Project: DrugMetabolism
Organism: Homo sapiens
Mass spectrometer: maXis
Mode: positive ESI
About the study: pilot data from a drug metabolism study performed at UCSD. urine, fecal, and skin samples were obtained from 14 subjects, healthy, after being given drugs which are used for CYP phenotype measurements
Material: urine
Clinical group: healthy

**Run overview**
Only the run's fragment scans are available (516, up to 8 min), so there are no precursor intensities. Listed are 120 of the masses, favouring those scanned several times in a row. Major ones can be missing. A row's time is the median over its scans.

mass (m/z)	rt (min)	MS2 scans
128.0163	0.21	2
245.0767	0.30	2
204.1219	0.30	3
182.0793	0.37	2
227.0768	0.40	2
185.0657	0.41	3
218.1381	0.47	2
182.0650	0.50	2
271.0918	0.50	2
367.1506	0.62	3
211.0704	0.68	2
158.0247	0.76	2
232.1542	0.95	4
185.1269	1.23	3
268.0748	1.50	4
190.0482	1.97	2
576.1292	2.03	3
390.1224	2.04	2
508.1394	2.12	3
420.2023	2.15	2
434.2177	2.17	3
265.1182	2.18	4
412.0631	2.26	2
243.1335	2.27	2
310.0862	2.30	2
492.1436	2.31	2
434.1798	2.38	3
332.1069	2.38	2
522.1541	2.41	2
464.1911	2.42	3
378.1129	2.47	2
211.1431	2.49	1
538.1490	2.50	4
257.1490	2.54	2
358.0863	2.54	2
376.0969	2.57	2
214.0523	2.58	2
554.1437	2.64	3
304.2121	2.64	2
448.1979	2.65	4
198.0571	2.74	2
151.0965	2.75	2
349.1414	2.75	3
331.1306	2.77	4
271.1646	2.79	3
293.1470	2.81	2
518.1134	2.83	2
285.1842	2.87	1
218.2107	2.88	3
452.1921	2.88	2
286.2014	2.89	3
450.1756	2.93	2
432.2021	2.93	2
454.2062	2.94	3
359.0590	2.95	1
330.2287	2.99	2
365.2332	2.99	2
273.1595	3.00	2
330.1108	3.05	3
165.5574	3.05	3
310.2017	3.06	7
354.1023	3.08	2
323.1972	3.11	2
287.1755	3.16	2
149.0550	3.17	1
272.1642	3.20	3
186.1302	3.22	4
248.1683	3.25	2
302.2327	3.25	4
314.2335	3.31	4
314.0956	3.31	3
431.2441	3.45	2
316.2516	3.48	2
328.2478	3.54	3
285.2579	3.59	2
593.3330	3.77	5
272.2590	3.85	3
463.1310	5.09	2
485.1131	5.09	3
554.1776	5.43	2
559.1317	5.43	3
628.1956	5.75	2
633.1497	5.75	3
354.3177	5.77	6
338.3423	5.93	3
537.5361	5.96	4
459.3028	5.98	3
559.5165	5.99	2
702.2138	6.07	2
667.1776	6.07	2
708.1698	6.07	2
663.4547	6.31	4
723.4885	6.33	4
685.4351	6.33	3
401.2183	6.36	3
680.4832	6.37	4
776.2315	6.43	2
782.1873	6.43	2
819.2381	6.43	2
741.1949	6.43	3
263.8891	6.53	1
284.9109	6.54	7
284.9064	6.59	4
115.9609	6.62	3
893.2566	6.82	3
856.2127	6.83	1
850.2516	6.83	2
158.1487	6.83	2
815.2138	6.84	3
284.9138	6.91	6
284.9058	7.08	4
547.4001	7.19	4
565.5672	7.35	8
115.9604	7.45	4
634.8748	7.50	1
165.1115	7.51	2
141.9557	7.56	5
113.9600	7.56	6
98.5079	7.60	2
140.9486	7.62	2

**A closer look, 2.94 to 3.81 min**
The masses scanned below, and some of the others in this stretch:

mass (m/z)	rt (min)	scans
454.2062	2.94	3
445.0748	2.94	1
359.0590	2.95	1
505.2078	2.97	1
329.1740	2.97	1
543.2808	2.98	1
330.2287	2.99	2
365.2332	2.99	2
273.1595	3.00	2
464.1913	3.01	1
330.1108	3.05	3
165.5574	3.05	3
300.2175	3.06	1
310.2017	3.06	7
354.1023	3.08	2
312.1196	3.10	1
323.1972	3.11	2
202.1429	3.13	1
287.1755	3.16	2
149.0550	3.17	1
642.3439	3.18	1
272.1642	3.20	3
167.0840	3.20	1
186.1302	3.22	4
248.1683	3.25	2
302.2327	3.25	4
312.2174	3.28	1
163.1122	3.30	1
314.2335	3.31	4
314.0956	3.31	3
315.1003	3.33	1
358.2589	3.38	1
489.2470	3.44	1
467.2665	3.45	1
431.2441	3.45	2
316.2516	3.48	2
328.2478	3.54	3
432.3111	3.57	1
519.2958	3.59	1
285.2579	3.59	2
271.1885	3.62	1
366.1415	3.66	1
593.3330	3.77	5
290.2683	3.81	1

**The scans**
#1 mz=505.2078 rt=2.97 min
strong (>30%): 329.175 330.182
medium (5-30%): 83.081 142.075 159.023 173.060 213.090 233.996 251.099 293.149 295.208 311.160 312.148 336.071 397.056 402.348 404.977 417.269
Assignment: Likely formula C26H32O10 ([M+H]+, ion C26H33O10+). This scan alone may not settle the call. Confidence 0.86.
Assigned peaks:
  329.175 C20H25O4+
  311.160 C20H23O3+
  213.090 C14H13O2+
  173.060 C11H9O2+

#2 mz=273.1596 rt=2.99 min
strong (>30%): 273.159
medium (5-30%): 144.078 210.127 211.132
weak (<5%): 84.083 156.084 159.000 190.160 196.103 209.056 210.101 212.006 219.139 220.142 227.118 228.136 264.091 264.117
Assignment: Tentative composition C16H21N2O2+.

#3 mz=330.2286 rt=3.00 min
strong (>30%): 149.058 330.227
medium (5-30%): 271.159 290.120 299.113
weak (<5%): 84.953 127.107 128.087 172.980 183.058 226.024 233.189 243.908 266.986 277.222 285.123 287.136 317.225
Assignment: Ion formula C17H32NO5+; adduct and structure open. This scan alone may not settle the call.

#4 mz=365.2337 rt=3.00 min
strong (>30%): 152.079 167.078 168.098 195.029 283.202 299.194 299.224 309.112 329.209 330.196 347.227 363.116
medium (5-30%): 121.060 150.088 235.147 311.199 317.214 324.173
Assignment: Ion formula C21H33O5+; adduct and structure open. This scan alone may not settle the call.

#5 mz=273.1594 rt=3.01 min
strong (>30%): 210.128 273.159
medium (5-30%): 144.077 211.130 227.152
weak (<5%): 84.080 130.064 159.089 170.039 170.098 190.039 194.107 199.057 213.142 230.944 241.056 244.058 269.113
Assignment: Tentative composition C16H21N2O2+. Confidence 0.54.
Assigned peaks:
  273.159 precursor
  227.152 C15H19N2+
  210.128 C15H16N+
  130.064 C9H8N+
  84.080 C5H10N+

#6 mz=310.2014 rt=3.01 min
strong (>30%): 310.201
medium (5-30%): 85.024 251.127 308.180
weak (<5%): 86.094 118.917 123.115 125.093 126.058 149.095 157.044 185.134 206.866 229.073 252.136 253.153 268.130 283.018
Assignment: Tentative composition C17H28NO4+. This scan alone may not settle the call.

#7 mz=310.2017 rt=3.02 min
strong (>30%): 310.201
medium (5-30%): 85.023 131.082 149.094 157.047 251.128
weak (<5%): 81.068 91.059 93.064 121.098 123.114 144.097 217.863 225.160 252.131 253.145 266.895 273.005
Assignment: Ion formula C17H28NO4+; adduct and structure open.

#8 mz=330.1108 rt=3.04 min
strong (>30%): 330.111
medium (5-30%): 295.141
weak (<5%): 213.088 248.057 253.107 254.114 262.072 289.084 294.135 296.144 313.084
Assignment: Tentative composition C16H17ClN5O+. Confidence 0.63.
Assigned peaks:
  330.111 precursor
  313.084 C16H14ClN4O+
  294.135 C16H16N5O+
  289.084 C14H14ClN4O+
  262.072 C13H13ClN3O+
  253.107 C14H13N4O+
  248.057 C12H11ClN3O+

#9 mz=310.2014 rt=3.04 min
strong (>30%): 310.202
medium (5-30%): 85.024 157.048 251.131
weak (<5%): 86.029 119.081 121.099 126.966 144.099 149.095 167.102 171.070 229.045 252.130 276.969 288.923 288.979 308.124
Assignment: Tentative composition C17H28NO4+.

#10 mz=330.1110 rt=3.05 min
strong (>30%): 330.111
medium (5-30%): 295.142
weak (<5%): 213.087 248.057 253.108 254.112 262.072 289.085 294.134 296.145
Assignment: Tentative composition C16H17ClN5O+. Confidence 0.63.
Assigned peaks:
  330.111 precursor
  294.134 C16H16N5O+
  289.085 C14H14ClN4O+
  262.072 C13H13ClN3O+
  253.108 C14H13N4O+
  248.057 C12H11ClN3O+

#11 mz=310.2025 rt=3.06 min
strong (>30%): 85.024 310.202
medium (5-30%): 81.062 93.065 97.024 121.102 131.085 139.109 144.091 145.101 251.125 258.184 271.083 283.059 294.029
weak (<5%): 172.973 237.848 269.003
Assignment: Tentative composition C17H28NO4+.

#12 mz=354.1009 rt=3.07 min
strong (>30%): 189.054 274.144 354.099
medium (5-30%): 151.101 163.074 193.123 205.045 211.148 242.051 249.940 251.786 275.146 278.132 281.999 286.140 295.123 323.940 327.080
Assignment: Likely formula C16H19NO6S ([M+H]+, ion C16H20NO6S+). This scan alone may not settle the call. Confidence 0.91.
Possible structures for C16H19NO6S [M+H]+ (probability):
  0.07 O=C(C=CC=Cc1ccc(OS(=O)(=O)O)c(O)c1)N1CCCCC1 (in silico)
  0.07 O=C(C=CC=Cc1ccc(O)c(OS(=O)(=O)O)c1)N1CCCCC1 (in silico)
  0.86 not listed
Assigned peaks:
  354.099 precursor
  274.144 C16H20NO3+
  193.123 C12H17O2+
  189.054 C11H9O3+
  163.074 C10H11O2+

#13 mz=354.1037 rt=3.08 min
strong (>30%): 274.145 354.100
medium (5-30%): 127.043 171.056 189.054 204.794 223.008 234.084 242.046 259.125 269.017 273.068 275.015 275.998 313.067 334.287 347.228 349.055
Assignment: Likely formula C16H19NO6S ([M+H]+, ion C16H20NO6S+). This scan alone may not settle the call. Confidence 0.88.
Possible structures for C16H19NO6S [M+H]+ (probability):
  0.07 O=C(C=CC=Cc1ccc(OS(=O)(=O)O)c(O)c1)N1CCCCC1 (in silico)
  0.06 O=C(C=CC=Cc1ccc(O)c(OS(=O)(=O)O)c1)N1CCCCC1 (in silico)
  0.87 not listed
Assigned peaks:
  354.100 precursor
  274.145 C16H20NO3+
  242.046 C10H12NO4S+
  189.054 C11H9O3+

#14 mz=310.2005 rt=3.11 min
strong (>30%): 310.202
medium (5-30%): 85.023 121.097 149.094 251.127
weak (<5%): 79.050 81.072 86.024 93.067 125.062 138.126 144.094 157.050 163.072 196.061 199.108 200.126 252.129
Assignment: Ion formula C17H28NO4+; adduct and structure open.

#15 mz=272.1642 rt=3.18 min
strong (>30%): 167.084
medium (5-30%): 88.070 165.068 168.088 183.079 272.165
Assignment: Ion formula C17H22NO2+; adduct and structure open. This scan alone may not settle the call. Confidence 0.96.
Assigned peaks:
  272.165 precursor
  183.079 C13H11O+
  167.084 C13H11+

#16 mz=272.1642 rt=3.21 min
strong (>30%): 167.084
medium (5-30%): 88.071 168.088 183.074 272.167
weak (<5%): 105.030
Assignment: Tentative composition C17H22NO2+. This scan alone may not settle the call. Confidence 0.79.
Assigned peaks:
  167.084 C13H11+

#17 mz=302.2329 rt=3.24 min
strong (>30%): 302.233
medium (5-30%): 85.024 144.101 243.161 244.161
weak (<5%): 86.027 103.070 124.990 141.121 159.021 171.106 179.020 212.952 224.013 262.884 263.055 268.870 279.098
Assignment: Tentative composition C16H32NO4+.

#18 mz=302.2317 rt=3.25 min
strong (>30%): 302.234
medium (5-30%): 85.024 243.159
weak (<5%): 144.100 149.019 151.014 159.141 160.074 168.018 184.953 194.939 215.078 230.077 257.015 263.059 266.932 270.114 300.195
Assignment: Ion formula C16H32NO4+; adduct and structure open. This scan alone may not settle the call.

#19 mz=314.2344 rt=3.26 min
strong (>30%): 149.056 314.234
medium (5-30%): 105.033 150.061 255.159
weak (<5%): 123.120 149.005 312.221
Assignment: Ion formula C17H32NO4+; adduct and structure open. This scan alone may not settle the call.

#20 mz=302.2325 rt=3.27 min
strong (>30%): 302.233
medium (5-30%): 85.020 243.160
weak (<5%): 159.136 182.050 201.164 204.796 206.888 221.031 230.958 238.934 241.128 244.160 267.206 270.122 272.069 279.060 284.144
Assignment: Ion formula C16H32NO4+; adduct and structure open. This scan alone may not settle the call.

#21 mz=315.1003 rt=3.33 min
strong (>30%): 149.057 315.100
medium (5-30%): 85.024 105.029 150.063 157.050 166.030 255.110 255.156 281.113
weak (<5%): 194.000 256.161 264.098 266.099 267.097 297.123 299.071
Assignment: Ion formula C19H16NaO3+; adduct and structure open. Another ion of the same compound would help confirm this. Confidence 0.91.
Assigned peaks:
  315.100 precursor
  149.057 C7H10NaO2+
  85.024 C2H6NaO2+

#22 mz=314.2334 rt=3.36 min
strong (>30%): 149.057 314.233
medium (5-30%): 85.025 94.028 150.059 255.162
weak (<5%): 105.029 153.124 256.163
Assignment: Tentative composition C17H32NO4+. This scan alone may not settle the call. Some main peaks are unassigned, so the spectrum may be mixed.

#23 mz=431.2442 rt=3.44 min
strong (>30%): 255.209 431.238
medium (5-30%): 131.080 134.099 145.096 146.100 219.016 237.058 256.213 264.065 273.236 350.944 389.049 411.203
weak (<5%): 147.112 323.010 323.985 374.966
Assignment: Ion formula C25H35O6+; adduct and structure open. Confidence 0.95. Class: Steroids and steroid derivatives. This scan alone may not settle the call.
Assigned peaks:
  431.238 precursor
  255.209 C19H27+

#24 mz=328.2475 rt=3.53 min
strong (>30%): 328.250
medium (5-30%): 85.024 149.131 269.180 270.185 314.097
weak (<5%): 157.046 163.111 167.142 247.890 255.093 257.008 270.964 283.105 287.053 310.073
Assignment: Ion formula C18H34NO4+; adduct and structure open. This scan alone may not settle the call.

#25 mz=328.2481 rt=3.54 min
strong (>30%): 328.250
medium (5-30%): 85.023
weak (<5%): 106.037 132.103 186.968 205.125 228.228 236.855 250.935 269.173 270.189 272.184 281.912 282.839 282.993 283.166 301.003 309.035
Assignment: Ion formula C18H34NO4+; adduct and structure open. This scan alone may not settle the call.

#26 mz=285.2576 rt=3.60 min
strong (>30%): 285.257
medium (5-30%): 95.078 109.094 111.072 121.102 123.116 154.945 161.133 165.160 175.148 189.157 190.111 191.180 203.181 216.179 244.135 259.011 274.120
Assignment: Tentative composition C21H33+. This scan alone may not settle the call.

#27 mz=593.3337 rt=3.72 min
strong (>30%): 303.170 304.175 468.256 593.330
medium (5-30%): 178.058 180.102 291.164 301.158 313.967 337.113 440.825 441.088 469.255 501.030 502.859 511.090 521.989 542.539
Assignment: Likely formula C33H44N4O6 ([M+H]+, ion C33H45N4O6+). Confidence 0.89. Class: Tetrapyrroles and derivatives.
Possible structures for C33H44N4O6 [M+H]+ (probability):
  0.47 Urobilinogen, CCC1=C(C)C(Cc2[nH]c(Cc3[nH]c(CC4NC(=O)C(C)=C4CC)c(C)c3CCC(=O)O)c(CCC(=O)O)c2C)NC1=O
  0.06 CCC1=C(C)C(Cc2[nH]c(Cc3[nH]c(CC4NC(=O)C(CC)=C4C)c(C)c3CCC(=O)O)c(CCC(=O)O)c2C)NC1=O
  0.04 CCC1=C(C)C(Cc2[nH]c(Cc3[nH]c(C=C4NC(=O)C(C)C4CC)c(C)c3CCC(=O)O)c(CCC(O)O)c2C)=NC1=O
  0.03 CCC1=C(C)C(Cc2[nH]c(Cc3[nH]c(C=C4NC(=O)C(C)C4CC)c(C)c3CCC(=O)O)c(CCC(=O)O)c2C)NC1=O
  0.40 not listed
Assigned peaks:
  593.330 precursor
  469.255 C28H37O6+
  301.158 C22H21O+
  291.164 C11H23N4O5+
  180.102 C10H14NO2+

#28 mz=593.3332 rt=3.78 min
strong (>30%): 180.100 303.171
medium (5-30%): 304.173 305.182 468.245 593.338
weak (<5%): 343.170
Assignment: Tentatively Urobilinogen, CCC1=C(C)C(Cc2[nH]c(Cc3[nH]c(CC4NC(=O)C(C)=C4CC)c(C)c3CCC(=O)O)c(CCC(=O)O)c2C)NC1=O (C33H44N4O6, [M+H]+). Confidence 0.69.
Possible structures for C33H44N4O6 [M+H]+ (probability):
  0.69 Urobilinogen, CCC1=C(C)C(Cc2[nH]c(Cc3[nH]c(CC4NC(=O)C(C)=C4CC)c(C)c3CCC(=O)O)c(CCC(=O)O)c2C)NC1=O
  0.06 CCC1=C(C)C(Cc2[nH]c(Cc3[nH]c(CC4NC(=O)C(CC)=C4C)c(C)c3CCC(=O)O)c(CCC(=O)O)c2C)NC1=O
  0.25 not listed
Assigned peaks:
  468.245 C26H34N3O5+
  343.170 C24H23O2+

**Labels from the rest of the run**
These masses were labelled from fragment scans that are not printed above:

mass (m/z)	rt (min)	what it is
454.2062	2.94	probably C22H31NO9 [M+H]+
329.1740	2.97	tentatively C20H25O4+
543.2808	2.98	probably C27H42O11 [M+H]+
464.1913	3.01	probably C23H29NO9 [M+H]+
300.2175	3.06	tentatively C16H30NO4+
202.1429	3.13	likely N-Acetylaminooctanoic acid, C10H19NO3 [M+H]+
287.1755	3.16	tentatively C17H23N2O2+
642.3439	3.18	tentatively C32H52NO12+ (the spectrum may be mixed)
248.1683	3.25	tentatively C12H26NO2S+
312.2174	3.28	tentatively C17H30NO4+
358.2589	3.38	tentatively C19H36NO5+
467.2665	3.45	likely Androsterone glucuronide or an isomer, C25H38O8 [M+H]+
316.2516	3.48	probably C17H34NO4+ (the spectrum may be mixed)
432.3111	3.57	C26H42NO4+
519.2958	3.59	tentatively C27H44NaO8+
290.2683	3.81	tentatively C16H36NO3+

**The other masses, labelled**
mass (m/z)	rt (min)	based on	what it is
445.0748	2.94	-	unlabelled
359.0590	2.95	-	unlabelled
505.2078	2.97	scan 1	probably C26H32O10 [M+H]+
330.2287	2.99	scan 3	probably C17H32NO5+
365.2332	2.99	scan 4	probably C21H33O5+
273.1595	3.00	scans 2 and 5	tentatively C16H21N2O2+
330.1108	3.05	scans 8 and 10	tentatively C16H17ClN5O+
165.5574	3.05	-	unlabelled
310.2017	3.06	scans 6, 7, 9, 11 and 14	tentatively C17H28NO4+
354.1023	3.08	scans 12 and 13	probably C16H19NO6S [M+H]+
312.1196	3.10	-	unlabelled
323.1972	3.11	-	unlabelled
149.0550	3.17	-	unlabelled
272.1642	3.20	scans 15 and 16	probably C17H22NO2+
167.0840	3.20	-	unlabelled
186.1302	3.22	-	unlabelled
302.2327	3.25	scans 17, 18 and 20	tentatively C16H32NO4+
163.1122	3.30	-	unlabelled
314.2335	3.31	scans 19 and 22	probably C17H32NO4+
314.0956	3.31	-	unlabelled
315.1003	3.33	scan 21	probably C19H16NaO3+
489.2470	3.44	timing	probably [M+Na]+ of the molecule that gives 467.2665 (likely Androsterone glucuronide or an isomer)
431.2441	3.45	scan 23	probably C25H35O6+
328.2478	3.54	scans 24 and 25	probably C18H34NO4+
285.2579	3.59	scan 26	tentatively C21H33+
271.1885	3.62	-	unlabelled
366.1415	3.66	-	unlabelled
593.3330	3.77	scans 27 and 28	tentatively Urobilinogen, C33H44N4O6 [M+H]+

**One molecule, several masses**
- At 3.45 min, 2 masses probably come from one molecule, likely Androsterone glucuronide or an isomer (C25H38O8): 467.2665 [M+H]+ and 489.2470 [M+Na]+.